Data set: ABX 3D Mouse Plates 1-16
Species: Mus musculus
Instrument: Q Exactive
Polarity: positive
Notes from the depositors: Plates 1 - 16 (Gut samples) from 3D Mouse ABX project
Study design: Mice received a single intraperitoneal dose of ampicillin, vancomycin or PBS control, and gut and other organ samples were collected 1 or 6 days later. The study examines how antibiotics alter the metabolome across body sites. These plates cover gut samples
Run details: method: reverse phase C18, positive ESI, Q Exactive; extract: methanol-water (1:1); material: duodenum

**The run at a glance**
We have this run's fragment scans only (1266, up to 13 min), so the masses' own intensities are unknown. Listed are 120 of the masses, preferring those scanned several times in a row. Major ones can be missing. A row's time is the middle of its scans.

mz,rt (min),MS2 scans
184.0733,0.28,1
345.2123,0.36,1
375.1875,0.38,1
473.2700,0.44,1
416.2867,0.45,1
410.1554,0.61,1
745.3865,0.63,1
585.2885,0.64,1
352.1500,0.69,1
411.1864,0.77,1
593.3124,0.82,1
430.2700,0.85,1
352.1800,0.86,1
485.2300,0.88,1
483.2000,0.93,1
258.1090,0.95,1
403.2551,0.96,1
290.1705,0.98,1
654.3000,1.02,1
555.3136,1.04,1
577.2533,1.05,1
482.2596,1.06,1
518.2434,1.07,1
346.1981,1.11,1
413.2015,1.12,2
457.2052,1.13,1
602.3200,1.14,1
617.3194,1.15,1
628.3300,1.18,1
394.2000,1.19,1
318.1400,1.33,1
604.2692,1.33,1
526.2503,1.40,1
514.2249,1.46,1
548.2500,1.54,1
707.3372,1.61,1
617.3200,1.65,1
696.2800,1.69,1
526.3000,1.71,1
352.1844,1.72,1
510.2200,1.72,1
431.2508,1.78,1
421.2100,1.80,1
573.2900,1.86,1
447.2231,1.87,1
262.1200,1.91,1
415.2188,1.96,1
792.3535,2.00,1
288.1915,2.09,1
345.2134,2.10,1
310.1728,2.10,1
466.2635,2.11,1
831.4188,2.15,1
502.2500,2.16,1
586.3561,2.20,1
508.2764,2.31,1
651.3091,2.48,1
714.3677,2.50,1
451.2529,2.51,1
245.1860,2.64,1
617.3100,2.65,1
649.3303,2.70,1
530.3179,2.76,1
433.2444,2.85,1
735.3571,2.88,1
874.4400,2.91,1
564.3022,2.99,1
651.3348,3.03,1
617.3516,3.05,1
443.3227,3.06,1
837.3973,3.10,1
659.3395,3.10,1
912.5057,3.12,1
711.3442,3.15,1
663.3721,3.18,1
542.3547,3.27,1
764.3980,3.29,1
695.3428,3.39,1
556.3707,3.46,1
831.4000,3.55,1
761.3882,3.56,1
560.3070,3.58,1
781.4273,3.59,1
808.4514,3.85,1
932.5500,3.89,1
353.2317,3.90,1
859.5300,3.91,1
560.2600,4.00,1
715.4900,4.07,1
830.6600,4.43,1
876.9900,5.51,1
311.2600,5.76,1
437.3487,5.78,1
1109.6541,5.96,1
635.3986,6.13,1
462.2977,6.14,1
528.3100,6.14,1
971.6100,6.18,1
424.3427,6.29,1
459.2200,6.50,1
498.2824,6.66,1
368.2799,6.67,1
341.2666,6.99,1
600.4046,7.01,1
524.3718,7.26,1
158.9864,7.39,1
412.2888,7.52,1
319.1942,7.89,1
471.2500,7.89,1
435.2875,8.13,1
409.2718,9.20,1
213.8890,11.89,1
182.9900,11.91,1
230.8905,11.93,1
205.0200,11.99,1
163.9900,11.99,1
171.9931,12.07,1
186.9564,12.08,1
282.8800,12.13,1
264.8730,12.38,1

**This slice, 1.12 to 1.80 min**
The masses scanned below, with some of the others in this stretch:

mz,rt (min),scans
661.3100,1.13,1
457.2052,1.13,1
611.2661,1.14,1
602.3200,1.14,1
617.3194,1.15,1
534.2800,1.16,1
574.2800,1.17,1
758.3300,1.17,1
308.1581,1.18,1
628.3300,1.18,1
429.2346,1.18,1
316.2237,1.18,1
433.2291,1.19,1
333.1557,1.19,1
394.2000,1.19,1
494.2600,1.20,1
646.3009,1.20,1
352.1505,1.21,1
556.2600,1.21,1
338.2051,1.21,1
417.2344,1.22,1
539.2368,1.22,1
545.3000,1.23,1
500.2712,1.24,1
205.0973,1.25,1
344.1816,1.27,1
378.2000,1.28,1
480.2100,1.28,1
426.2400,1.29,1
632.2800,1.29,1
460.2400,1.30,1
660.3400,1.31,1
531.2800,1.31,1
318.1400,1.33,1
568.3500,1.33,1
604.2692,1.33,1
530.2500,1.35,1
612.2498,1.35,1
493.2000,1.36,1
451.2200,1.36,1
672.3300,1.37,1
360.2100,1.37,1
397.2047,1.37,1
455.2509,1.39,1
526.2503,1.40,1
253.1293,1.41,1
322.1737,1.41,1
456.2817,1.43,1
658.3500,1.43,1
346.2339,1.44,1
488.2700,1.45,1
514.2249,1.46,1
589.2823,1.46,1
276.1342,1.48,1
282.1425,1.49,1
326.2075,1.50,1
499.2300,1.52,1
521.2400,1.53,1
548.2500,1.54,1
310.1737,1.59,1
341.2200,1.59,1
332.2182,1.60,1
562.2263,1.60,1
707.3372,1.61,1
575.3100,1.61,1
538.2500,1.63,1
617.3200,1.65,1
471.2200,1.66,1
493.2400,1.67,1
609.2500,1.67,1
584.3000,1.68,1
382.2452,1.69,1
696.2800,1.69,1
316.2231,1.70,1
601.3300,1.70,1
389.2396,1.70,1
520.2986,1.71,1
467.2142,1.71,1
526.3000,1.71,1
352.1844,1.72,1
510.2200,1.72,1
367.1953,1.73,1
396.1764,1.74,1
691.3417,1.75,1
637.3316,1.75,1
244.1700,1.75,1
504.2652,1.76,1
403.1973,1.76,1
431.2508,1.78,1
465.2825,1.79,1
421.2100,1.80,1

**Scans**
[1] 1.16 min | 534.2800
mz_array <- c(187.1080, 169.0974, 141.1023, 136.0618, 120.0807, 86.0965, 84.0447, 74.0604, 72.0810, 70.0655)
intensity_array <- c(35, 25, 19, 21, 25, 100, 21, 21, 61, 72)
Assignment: Candidate ion formulas, none certain: C27H40N3O8+, score 0.21. Small ions: 169.0974 C8H13N2O2+, 141.1023 C7H13N2O+, 136.0618 C5H6N5+, 120.0807 C8H10N+, 86.0965 C5H12N+, 84.0447 C4H6NO+, 74.0604 C3H8NO+, 72.0810 C4H10N+, 70.0655 C4H8N+. Commonly read as 136.0618 (protonated adenine), 120.0807 (phenylalanine immonium), 86.0965 (leucine or isoleucine immonium), though other structures fit.

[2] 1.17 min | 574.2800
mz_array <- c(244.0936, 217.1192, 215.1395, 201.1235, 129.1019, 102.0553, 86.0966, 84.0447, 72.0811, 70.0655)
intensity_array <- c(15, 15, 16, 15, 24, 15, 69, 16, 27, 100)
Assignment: Ion formula probably C23H40N7O10+. Another ion of the same compound would help confirm this.
Annotated peaks:
- 70.0655 C4H8N+
- 72.0811 C4H10N+
- 84.0447 C4H6NO+
- 86.0966 C5H12N+
- 102.0553 C4H8NO2+
- 201.1235 C9H17N2O3+
- 215.1395 C10H19N2O3+

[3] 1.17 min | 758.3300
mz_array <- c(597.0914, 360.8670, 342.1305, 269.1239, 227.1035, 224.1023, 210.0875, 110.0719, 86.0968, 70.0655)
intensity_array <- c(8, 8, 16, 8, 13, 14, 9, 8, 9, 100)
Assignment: Small ions: 86.0968 C5H12N+, 70.0655 C4H8N+. Commonly read as 70.0655 (proline immonium), though other structures fit.

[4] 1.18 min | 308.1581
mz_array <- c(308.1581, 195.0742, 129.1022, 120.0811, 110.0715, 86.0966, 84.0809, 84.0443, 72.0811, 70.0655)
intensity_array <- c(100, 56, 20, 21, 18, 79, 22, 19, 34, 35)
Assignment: Ion C13H23N3NaO4+, likely [M+Na]+ of C13H23N3O4; structure open.
Annotated peaks:
- 70.0655 C4H8N+
- 72.0811 C4H10N+
- 84.0443 C4H6NO+
- 84.0809 C5H10N+
- 86.0966 C5H12N+
- 110.0715 C5H8N3+
- 120.0811 C8H10N+
- 195.0742 C7H12N2NaO3+
- 308.1581 C13H23N3NaO4+ (precursor)

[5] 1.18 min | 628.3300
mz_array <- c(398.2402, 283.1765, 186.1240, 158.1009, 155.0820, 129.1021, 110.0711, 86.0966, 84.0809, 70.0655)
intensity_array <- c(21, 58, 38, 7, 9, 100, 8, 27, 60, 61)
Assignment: Small ions: 155.0820 C7H11N2O2+, 110.0711 C5H8N3+, 86.0966 C5H12N+, 84.0809 C5H10N+, 70.0655 C4H8N+. Commonly read as 86.0966 (leucine or isoleucine immonium), 84.0809 (lysine or pipecolate immonium), 70.0655 (proline immonium), though other structures fit.

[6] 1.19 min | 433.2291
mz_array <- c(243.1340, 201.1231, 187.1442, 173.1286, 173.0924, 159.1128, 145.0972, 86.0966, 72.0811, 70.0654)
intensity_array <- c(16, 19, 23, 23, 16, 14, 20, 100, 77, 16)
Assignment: Ion C18H33N4O8+, likely [M+H]+ of C18H32N4O8; structure open.
Annotated peaks:
- 70.0654 C4H8N+
- 72.0811 C4H10N+
- 86.0966 C5H12N+
- 145.0972 C6H13N2O2+
- 159.1128 C7H15N2O2+
- 173.0924 C7H13N2O3+
- 173.1286 C8H17N2O2+
- 187.1442 C9H19N2O2+
- 201.1231 C9H17N2O3+
- 243.1340 C11H19N2O4+

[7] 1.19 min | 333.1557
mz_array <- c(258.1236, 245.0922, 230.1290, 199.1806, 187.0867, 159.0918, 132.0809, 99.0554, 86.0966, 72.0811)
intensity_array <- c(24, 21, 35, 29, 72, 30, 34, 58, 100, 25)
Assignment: Likely CC(N)C(=O)NC(Cc1c[nH]c2ccccc12)C(=O)NCC(=O)O or a close isomer (C16H20N4O4, [M+H]+).
Annotated peaks:
- 72.0811 C4H10N+
- 86.0966 C5H12N+
- 99.0554 C4H7N2O+
- 132.0809 C9H10N+
- 159.0918 C10H11N2+
- 187.0867 C11H11N2O+
- 230.1290 C13H16N3O+
- 245.0922 C13H13N2O3+ (loss of C3H8N2O)
- 258.1236 C14H16N3O2+ (loss of C2H5NO2)

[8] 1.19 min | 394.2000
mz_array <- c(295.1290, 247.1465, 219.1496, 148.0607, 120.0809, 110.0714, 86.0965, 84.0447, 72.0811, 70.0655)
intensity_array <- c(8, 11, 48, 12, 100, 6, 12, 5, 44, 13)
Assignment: Candidate ion formulas, none certain: C16H32N3O6S+, score 0.12. Small ions: 148.0607 C5H10NO4+, 120.0809 C8H10N+, 110.0714 C5H8N3+, 86.0965 C5H12N+, 72.0811 C4H10N+, 70.0655 C4H8N+. Commonly read as 120.0809 (phenylalanine immonium), though other structures fit.

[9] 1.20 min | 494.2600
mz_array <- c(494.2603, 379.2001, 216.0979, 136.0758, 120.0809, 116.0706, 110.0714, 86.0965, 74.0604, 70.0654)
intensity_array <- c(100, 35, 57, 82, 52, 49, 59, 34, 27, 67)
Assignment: Ion C21H37N5NaO7+, likely [M+Na]+ of C21H37N5O7; structure open. Another ion of the same compound would help confirm this.
Annotated peaks:
- 70.0654 C4H8N+
- 74.0604 C3H8NO+
- 86.0965 C5H12N+
- 110.0714 C5H8N3+
- 116.0706 C5H10NO2+
- 120.0809 C8H10N+
- 136.0758 C8H10NO+
- 216.0979 C8H14N3O4+
- 494.2603 C21H37N5NaO7+ (precursor)

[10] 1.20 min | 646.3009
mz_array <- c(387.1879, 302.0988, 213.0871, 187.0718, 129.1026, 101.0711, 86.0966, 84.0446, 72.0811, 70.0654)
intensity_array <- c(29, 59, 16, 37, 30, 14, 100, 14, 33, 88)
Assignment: Small ions: 101.0711 C4H9N2O+, 86.0966 C5H12N+, 84.0446 C4H6NO+, 72.0811 C4H10N+, 70.0654 C4H8N+. Commonly read as 86.0966 (leucine or isoleucine immonium), 70.0654 (proline immonium), though other structures fit.

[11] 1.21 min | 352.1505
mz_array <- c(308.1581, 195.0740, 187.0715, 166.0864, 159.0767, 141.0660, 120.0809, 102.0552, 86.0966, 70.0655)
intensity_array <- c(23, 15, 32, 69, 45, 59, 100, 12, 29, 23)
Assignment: Tentatively Ala-Asp-Phe, CC(N)C(=O)NC(CC(=O)O)C(=O)NC(Cc1ccccc1)C(=O)O or a related isomer (C16H21N3O6, [M+H]+).
Annotated peaks:
- 70.0655 C4H8N+
- 86.0966 C5H12N+
- 102.0552 C4H8NO2+
- 120.0809 C8H10N+
- 141.0660 C6H9N2O2+
- 159.0767 C6H11N2O3+
- 166.0864 C9H12NO2+
- 187.0715 C7H11N2O4+

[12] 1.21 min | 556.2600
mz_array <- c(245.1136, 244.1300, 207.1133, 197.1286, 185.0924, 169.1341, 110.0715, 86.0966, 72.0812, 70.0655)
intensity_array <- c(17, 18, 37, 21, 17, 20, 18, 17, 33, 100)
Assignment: Ion C24H38N5O10+, likely [M+H]+ of C24H37N5O10; structure open. This scan alone may not settle the call.
Structure candidates for C24H37N5O10 [M+H]+, most likely first:
- CC(O)C(NC(=O)C(NC(=O)C(NC(=O)C(Cc1ccccc1)NC(=O)C(N)CO)C(C)O)C(C)O)C(=O)O, p=41%
- CC(NC(=O)C(N)Cc1ccc(O)cc1)C(=O)NC(C(=O)NC(C(=O)NC(C(=O)O)C(C)O)C(C)O)C(C)O (in silico), p=3%
- other, p=56%
Annotated peaks:
- 70.0655 C4H8N+
- 72.0812 C4H10N+
- 86.0966 C5H12N+
- 110.0715 C5H8N3+
- 169.1341 C9H17N2O+
- 185.0924 C8H13N2O3+
- 197.1286 C10H17N2O2+
- 207.1133 C11H15N2O2+
- 244.1300 C10H18N3O4+
- 245.1136 C10H17N2O5+

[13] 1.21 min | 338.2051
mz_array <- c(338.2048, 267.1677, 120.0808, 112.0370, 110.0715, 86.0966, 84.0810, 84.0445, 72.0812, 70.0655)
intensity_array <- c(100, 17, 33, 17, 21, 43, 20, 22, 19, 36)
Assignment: Ion formula probably C15H29N3NaO4+.
Annotated peaks:
- 70.0655 C4H8N+
- 72.0812 C4H10N+
- 84.0445 C4H6NO+
- 84.0810 C5H10N+
- 86.0966 C5H12N+
- 110.0715 C5H8N3+
- 112.0370 C3H7NNaO2+
- 120.0808 C8H10N+
- 267.1677 C12H24N2NaO3+ (loss of C3H5NO)
- 338.2048 C15H29N3NaO4+ (precursor)

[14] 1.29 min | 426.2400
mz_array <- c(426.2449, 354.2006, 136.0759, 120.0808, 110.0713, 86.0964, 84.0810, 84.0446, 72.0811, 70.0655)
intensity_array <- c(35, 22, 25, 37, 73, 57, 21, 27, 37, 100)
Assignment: Small ions: 136.0759 C8H10NO+, 120.0808 C8H10N+, 110.0713 C5H8N3+, 86.0964 C5H12N+, 84.0810 C5H10N+, 84.0446 C4H6NO+, 72.0811 C4H10N+, 70.0655 C4H8N+. Commonly read as 136.0759 (tyrosine immonium), 120.0808 (phenylalanine immonium), 110.0713 (histidine immonium), though other structures fit.

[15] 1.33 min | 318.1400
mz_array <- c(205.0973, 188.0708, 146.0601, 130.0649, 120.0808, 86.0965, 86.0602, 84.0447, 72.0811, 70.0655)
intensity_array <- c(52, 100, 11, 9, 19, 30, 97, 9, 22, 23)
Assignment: Small ions: 86.0965 C5H12N+, 86.0602 C4H8NO+, 84.0447 C4H6NO+, 72.0811 C4H10N+, 70.0655 C4H8N+. Commonly read as 86.0965 (leucine or isoleucine immonium), 70.0655 (proline immonium), though other structures fit.

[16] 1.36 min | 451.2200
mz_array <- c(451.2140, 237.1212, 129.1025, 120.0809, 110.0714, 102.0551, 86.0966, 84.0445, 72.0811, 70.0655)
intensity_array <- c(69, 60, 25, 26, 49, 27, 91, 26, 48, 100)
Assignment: Small ions: 120.0809 C8H10N+, 110.0714 C5H8N3+, 102.0551 C4H8NO2+, 86.0966 C5H12N+, 84.0445 C4H6NO+, 72.0811 C4H10N+, 70.0655 C4H8N+. Commonly read as 120.0809 (phenylalanine immonium), 110.0714 (histidine immonium), 86.0966 (leucine or isoleucine immonium), though other structures fit.

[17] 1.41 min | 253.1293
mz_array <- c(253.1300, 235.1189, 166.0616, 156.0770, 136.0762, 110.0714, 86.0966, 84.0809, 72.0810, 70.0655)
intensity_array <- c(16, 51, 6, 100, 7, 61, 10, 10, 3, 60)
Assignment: Likely Pro-His, O=C(O)C(Cc1cnc[nH]1)NC(=O)C1CCCN1 or a close isomer (C11H16N4O3, [M+H]+).
Annotated peaks:
- 70.0655 C4H8N+
- 84.0809 C5H10N+
- 86.0966 C5H12N+
- 110.0714 C5H8N3+
- 136.0762 C8H10NO+
- 156.0770 C6H10N3O2+ (loss of C5H7NO)
- 166.0616 C7H8N3O2+ (loss of C4H9NO)
- 235.1189 C11H15N4O2+ (loss of H2O)
- 253.1300 C11H17N4O3+ (precursor)

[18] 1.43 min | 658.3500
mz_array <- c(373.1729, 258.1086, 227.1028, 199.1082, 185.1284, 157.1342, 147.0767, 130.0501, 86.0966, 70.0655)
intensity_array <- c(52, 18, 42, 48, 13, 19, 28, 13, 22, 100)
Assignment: Small ions: 157.1342 C8H17N2O+, 147.0767 C5H11N2O3+, 130.0501 C5H8NO3+, 86.0966 C5H12N+, 70.0655 C4H8N+. Commonly read as 86.0966 (leucine or isoleucine immonium), 70.0655 (proline immonium), though other structures fit.

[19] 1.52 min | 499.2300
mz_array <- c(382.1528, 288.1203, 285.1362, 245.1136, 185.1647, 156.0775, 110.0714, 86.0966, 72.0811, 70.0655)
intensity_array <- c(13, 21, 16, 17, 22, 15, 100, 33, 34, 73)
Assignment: Ion formula probably C24H31N6O6+.
Annotated peaks:
- 70.0655 C4H8N+
- 72.0811 C4H10N+
- 86.0966 C5H12N+
- 110.0714 C5H8N3+
- 156.0775 C6H10N3O2+
- 185.1647 C10H21N2O+
- 288.1203 C11H18N3O6+

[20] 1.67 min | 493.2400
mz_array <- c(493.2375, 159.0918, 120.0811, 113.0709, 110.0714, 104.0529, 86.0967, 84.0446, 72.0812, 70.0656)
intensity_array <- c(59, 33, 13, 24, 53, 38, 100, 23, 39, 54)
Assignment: Small ions: 159.0918 C10H11N2+, 120.0811 C8H10N+, 113.0709 C5H9N2O+, 110.0714 C5H8N3+, 86.0967 C5H12N+, 84.0446 C4H6NO+, 72.0812 C4H10N+, 70.0656 C4H8N+. Commonly read as 159.0918 (tryptophan immonium), 110.0714 (histidine immonium), 86.0967 (leucine or isoleucine immonium), though other structures fit.

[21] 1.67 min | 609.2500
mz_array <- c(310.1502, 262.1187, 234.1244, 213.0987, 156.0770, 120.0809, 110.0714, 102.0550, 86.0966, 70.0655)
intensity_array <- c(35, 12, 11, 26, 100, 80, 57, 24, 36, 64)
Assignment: Small ions: 156.0770 C6H10N3O2+, 120.0809 C8H10N+, 110.0714 C5H8N3+, 102.0550 C4H8NO2+, 86.0966 C5H12N+, 70.0655 C4H8N+. Commonly read as 120.0809 (phenylalanine immonium), 110.0714 (histidine immonium), 86.0966 (leucine or isoleucine immonium), though other structures fit.

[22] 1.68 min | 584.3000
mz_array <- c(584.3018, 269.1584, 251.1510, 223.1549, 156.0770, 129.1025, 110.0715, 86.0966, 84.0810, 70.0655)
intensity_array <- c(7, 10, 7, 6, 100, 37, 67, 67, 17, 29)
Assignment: Ion C25H42N7O9+, likely [M+H]+ of C25H41N7O9; structure open. Class: Polypeptides.
Structure candidates for C25H41N7O9 [M+H]+, most likely first:
- CC(C)CC(N)C(=O)NC(CO)C(=O)NC(CC(=O)O)C(=O)NC(CC(C)C)C(=O)NC(Cc1cnc[nH]1)C(=O)O (in silico), p=7%
- CCC(C)C(NC(=O)C(CC(=O)O)NC(=O)C(CCCCN)NC(=O)C(C)O)C(=O)NC(Cc1cnc[nH]1)C(=O)O (in silico), p=3%
- other, p=90%
Annotated peaks:
- 70.0655 C4H8N+
- 84.0810 C5H10N+
- 86.0966 C5H12N+
- 110.0715 C5H8N3+
- 156.0770 C6H10N3O2+
- 251.1510 C12H19N4O2+
- 584.3018 C25H42N7O9+ (precursor)

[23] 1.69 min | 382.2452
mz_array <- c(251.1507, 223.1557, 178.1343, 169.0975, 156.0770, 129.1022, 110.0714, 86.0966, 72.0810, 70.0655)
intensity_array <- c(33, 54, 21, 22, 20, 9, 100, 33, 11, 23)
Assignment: Tentatively CCC(C)C(NC(=O)C(Cc1cnc[nH]1)NC(=O)C(N)CC(C)C)C(=O)O or a related isomer (C18H31N5O4, [M+H]+).
Annotated peaks:
- 70.0655 C4H8N+
- 72.0810 C4H10N+
- 86.0966 C5H12N+
- 110.0714 C5H8N3+
- 156.0770 C6H10N3O2+
- 169.0975 C8H13N2O2+
- 178.1343 C10H16N3+
- 223.1557 C11H19N4O+
- 251.1507 C12H19N4O2+

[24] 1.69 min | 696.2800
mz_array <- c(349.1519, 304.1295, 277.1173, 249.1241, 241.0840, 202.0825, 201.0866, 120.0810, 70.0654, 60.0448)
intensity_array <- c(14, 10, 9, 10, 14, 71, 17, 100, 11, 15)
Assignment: Small ions: 120.0810 C8H10N+, 70.0654 C4H8N+, 60.0448 C2H6NO+. Commonly read as 120.0810 (phenylalanine immonium), though other structures fit.

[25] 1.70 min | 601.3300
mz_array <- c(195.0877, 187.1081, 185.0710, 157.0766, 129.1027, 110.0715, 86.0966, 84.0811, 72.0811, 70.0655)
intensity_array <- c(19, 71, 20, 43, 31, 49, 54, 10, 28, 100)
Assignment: Ion formula probably C25H45N8O9+. Another ion of the same compound would help confirm this.
Annotated peaks:
- 70.0655 C4H8N+
- 72.0811 C4H10N+
- 84.0811 C5H10N+
- 86.0966 C5H12N+
- 110.0715 C5H8N3+
- 157.0766 C10H9N2+
- 185.0710 C11H9N2O+
- 187.1081 C8H15N2O3+
- 195.0877 C8H11N4O2+

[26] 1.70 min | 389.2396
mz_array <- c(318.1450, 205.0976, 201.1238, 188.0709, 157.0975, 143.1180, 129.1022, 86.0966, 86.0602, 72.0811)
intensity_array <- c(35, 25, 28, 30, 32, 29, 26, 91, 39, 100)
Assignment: Ion formula probably C17H33N4O6+.
Annotated peaks:
- 72.0811 C4H10N+
- 86.0602 C4H8NO+
- 86.0966 C5H12N+
- 143.1180 C7H15N2O+
- 157.0975 C7H13N2O2+
- 188.0709 C11H10NO2+
- 201.1238 C9H17N2O3+
- 205.0976 C11H13N2O2+

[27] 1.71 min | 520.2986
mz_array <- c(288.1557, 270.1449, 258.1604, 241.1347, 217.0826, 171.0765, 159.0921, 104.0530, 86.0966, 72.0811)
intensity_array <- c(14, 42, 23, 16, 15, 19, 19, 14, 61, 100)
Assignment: Ion C22H42N5O9+, likely [M+H]+ of C22H41N5O9; structure open. Class: Carboxylic acids and derivatives. This scan alone may not settle the call.
Structure candidates for C22H41N5O9 [M+H]+, most likely first:
- Seryl-Threonyl-Valyl-Leucyl-Threonine, CC(C)CC(NC(=O)C(NC(=O)C(NC(=O)C(N)CO)C(C)O)C(C)C)C(=O)NC(C(=O)O)C(C)O, p=42%
- other, p=58%
Annotated peaks:
- 72.0811 C4H10N+
- 86.0966 C5H12N+
- 159.0921 C10H11N2+
- 171.0765 C7H11N2O3+
- 217.0826 C8H13N2O5+
- 241.1347 C15H17N2O+
- 258.1604 C15H20N3O+
- 270.1449 C12H20N3O4+
- 288.1557 C12H22N3O5+

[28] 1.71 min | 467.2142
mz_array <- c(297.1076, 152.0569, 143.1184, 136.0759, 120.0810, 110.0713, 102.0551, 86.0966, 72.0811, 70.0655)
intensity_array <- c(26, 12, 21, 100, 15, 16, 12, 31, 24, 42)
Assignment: Ion formula probably C21H31N4O8+.
Annotated peaks:
- 70.0655 C4H8N+
- 72.0811 C4H10N+
- 86.0966 C5H12N+
- 102.0551 C4H8NO2+
- 110.0713 C5H8N3+
- 120.0810 C8H10N+
- 136.0759 C8H10NO+
- 143.1184 C7H15N2O+
- 297.1076 C13H17N2O6+

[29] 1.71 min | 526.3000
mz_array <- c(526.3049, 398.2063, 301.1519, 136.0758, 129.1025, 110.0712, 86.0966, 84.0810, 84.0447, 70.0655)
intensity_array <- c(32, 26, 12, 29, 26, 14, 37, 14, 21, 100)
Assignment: Small ions: 136.0758 C8H10NO+, 110.0712 C5H8N3+, 86.0966 C5H12N+, 84.0810 C5H10N+, 84.0447 C4H6NO+, 70.0655 C4H8N+. Commonly read as 136.0758 (tyrosine immonium), 86.0966 (leucine or isoleucine immonium), 84.0447 (glutamate or glutamine fragment), though other structures fit.

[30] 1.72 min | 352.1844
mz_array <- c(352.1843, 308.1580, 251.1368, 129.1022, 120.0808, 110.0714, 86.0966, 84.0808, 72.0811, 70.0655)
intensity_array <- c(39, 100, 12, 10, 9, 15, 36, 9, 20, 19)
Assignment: Ion formula probably C15H27N3NaO5+.
Annotated peaks:
- 70.0655 C4H8N+
- 72.0811 C4H10N+
- 84.0808 C5H10N+
- 86.0966 C5H12N+
- 110.0714 C5H8N3+
- 120.0808 C8H10N+
- 251.1368 C11H20N2NaO3+
- 308.1580 C13H23N3NaO4+ (loss of C2H4O)
- 352.1843 C15H27N3NaO5+ (precursor)

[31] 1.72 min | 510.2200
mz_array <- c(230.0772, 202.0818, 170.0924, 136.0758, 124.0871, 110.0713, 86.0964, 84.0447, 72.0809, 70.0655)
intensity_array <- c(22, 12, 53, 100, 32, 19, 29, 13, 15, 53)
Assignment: Small ions: 170.0924 C7H12N3O2+, 136.0758 C8H10NO+, 124.0871 C6H10N3+, 110.0713 C5H8N3+, 86.0964 C5H12N+, 84.0447 C4H6NO+, 72.0809 C4H10N+, 70.0655 C4H8N+. Commonly read as 136.0758 (tyrosine immonium), 110.0713 (histidine immonium), 70.0655 (proline immonium), though other structures fit.

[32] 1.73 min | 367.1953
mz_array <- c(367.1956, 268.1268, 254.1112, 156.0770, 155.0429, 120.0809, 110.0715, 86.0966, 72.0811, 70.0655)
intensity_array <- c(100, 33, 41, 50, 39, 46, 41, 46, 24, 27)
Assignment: Ion C15H28N4NaO5+, likely [M+Na]+ of C15H28N4O5; structure open.
Annotated peaks:
- 70.0655 C4H8N+
- 72.0811 C4H10N+
- 86.0966 C5H12N+
- 110.0715 C5H8N3+
- 120.0809 C8H10N+
- 155.0429 C4H8N2NaO3+
- 156.0770 C6H10N3O2+
- 254.1112 C9H17N3NaO4+
- 268.1268 C10H19N3NaO4+ (loss of C5H9NO)
- 367.1956 C15H28N4NaO5+ (precursor)

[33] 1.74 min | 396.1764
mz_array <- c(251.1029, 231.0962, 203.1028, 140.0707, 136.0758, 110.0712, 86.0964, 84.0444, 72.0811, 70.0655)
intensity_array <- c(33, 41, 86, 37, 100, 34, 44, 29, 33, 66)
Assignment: Tentatively Thr-Glu-Phe, CC(O)C(N)C(=O)NC(CCC(=O)O)C(=O)NC(Cc1ccccc1)C(=O)O or a related isomer (C18H25N3O7, [M+H]+).
Annotated peaks:
- 70.0655 C4H8N+
- 72.0811 C4H10N+
- 84.0444 C4H6NO+
- 86.0964 C5H12N+
- 110.0712 C5H8N3+
- 136.0758 C8H10NO+
- 140.0707 C7H10NO2+
- 203.1028 C8H15N2O4+
- 251.1029 C12H15N2O4+

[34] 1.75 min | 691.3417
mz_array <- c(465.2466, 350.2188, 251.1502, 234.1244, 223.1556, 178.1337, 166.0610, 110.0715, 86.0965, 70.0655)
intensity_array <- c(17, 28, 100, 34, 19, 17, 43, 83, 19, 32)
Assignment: Small ions: 110.0715 C5H8N3+, 86.0965 C5H12N+, 70.0655 C4H8N+. Commonly read as 110.0715 (histidine immonium), 86.0965 (leucine or isoleucine immonium), 70.0655 (proline immonium), though other structures fit.

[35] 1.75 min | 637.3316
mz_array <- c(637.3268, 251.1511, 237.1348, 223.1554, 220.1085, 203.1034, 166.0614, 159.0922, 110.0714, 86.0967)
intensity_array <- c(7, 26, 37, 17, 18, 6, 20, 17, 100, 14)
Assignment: Small ions: 159.0922 C10H11N2+, 110.0714 C5H8N3+, 86.0967 C5H12N+. Commonly read as 159.0922 (tryptophan immonium), 110.0714 (histidine immonium), though other structures fit.

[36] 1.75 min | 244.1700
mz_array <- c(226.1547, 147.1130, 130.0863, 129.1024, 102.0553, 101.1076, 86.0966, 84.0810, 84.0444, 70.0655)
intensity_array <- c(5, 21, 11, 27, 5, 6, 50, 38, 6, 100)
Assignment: Candidate ion formulas, none certain: C16H22NO+, score 0.60. Top candidate: [M+H]+ of C16H21NO. Under C16H22NO+: assigned ions: 86.0966 C5H12N+, 84.0810 C5H10N+, 84.0444 C4H6NO+, 70.0655 C4H8N+.

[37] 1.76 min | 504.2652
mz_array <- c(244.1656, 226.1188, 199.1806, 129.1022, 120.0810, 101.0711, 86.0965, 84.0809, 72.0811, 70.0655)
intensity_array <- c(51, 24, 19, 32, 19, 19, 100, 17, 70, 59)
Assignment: Small ions: 120.0810 C8H10N+, 101.0711 C4H9N2O+, 86.0965 C5H12N+, 84.0809 C5H10N+, 72.0811 C4H10N+, 70.0655 C4H8N+. Commonly read as 120.0810 (phenylalanine immonium), 86.0965 (leucine or isoleucine immonium), 84.0809 (lysine or pipecolate immonium), though other structures fit.

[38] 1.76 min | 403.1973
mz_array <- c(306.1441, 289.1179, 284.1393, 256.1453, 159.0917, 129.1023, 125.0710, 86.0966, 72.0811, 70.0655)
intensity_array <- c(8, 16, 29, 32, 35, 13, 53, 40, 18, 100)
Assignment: Tentatively CC(O)C(NC(=O)C(Cc1c[nH]c2ccccc12)NC(=O)C1CCCN1)C(=O)O or a related isomer (C20H26N4O5, [M+H]+).
Annotated peaks:
- 70.0655 C4H8N+
- 72.0811 C4H10N+
- 86.0966 C5H12N+
- 125.0710 C6H9N2O+
- 159.0917 C10H11N2+
- 256.1453 C15H18N3O+
- 284.1393 C16H18N3O2+
- 289.1179 C15H17N2O4+
- 306.1441 C15H20N3O4+ (loss of C5H7NO)

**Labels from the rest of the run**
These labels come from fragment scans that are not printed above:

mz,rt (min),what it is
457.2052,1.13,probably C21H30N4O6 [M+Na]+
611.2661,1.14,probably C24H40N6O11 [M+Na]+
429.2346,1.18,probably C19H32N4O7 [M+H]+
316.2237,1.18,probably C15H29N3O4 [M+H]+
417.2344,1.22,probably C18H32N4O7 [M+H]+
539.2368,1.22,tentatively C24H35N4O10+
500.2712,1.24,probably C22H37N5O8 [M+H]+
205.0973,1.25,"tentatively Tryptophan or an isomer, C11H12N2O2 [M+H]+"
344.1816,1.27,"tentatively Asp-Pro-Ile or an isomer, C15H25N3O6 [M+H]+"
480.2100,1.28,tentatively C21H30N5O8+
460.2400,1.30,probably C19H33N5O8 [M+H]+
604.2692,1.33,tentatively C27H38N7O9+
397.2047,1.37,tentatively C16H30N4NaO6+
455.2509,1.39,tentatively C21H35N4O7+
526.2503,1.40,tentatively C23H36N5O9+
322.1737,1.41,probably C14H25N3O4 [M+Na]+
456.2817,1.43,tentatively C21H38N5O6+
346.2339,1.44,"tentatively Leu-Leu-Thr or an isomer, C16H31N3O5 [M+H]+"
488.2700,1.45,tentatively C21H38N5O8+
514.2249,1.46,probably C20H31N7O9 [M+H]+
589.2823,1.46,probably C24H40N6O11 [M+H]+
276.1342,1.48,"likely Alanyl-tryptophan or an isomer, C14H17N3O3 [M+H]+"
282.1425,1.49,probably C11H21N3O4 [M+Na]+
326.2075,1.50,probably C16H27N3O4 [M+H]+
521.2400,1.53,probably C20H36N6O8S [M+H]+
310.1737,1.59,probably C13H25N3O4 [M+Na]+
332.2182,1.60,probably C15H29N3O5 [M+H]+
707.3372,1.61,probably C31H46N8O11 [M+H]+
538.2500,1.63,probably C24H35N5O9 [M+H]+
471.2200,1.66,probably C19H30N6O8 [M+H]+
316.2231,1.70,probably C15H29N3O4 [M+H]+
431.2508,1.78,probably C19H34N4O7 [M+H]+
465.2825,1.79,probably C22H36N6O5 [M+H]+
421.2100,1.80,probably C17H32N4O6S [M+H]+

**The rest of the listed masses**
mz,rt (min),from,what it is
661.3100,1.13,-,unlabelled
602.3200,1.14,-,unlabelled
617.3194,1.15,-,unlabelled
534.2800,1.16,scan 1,unlabelled
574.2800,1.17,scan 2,tentatively C23H40N7O10+
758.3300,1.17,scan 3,unlabelled
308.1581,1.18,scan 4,probably C13H23N3O4 [M+Na]+
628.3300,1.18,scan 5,unlabelled
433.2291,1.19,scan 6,probably C18H32N4O8 [M+H]+
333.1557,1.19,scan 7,"likely CC(N)C(=O)NC(Cc1c[nH]c2ccccc12)C(=O)NCC(=O)O or an isomer, C16H20N4O4 [M+H]+"
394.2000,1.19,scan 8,unlabelled
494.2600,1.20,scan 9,probably C21H37N5O7 [M+Na]+
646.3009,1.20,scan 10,unlabelled
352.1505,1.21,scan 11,"tentatively Ala-Asp-Phe or an isomer, C16H21N3O6 [M+H]+"
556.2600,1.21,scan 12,probably C24H37N5O10 [M+H]+
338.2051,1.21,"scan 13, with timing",probably [M+Na]+ of the molecule that gives 316.2237 (C15H29N3O4)
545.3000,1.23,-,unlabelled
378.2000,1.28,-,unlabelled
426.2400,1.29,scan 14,unlabelled
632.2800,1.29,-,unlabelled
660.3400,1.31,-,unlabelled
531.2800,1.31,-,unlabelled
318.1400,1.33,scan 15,unlabelled
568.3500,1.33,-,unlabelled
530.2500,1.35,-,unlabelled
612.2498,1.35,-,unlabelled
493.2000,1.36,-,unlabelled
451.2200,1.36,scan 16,unlabelled
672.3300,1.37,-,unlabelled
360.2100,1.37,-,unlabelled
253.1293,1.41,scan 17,"likely Pro-His or an isomer, C11H16N4O3 [M+H]+"
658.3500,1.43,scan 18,unlabelled
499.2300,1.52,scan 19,tentatively C24H31N6O6+
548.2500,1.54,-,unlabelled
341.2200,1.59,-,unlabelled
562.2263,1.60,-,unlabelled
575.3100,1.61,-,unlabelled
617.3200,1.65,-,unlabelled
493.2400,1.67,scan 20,unlabelled
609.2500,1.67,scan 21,unlabelled
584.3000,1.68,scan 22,probably C25H41N7O9 [M+H]+
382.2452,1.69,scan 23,"tentatively CCC(C)C(NC(=O)C(Cc1cnc[nH]1)NC(=O)C(N)CC(C)C)C(=O)O or an isomer, C18H31N5O4 [M+H]+"
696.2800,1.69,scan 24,unlabelled
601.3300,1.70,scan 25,tentatively C25H45N8O9+
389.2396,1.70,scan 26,tentatively C17H33N4O6+
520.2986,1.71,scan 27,probably C22H41N5O9 [M+H]+
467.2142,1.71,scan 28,tentatively C21H31N4O8+
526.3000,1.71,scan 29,unlabelled
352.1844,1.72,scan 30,tentatively C15H27N3NaO5+
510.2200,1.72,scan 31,unlabelled
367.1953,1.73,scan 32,probably C15H28N4O5 [M+Na]+
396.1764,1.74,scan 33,"tentatively Thr-Glu-Phe or an isomer, C18H25N3O7 [M+H]+"
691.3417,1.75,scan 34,unlabelled
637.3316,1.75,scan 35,unlabelled
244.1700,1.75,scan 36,unlabelled
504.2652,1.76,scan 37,unlabelled
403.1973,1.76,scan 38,"tentatively CC(O)C(NC(=O)C(Cc1c[nH]c2ccccc12)NC(=O)C1CCCN1)C(=O)O or an isomer, C20H26N4O5 [M+H]+"

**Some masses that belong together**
- At 1.18 min, 2 masses probably come from one molecule, C15H29N3O4: 316.2237 [M+H]+ and 338.2051 [M+Na]+.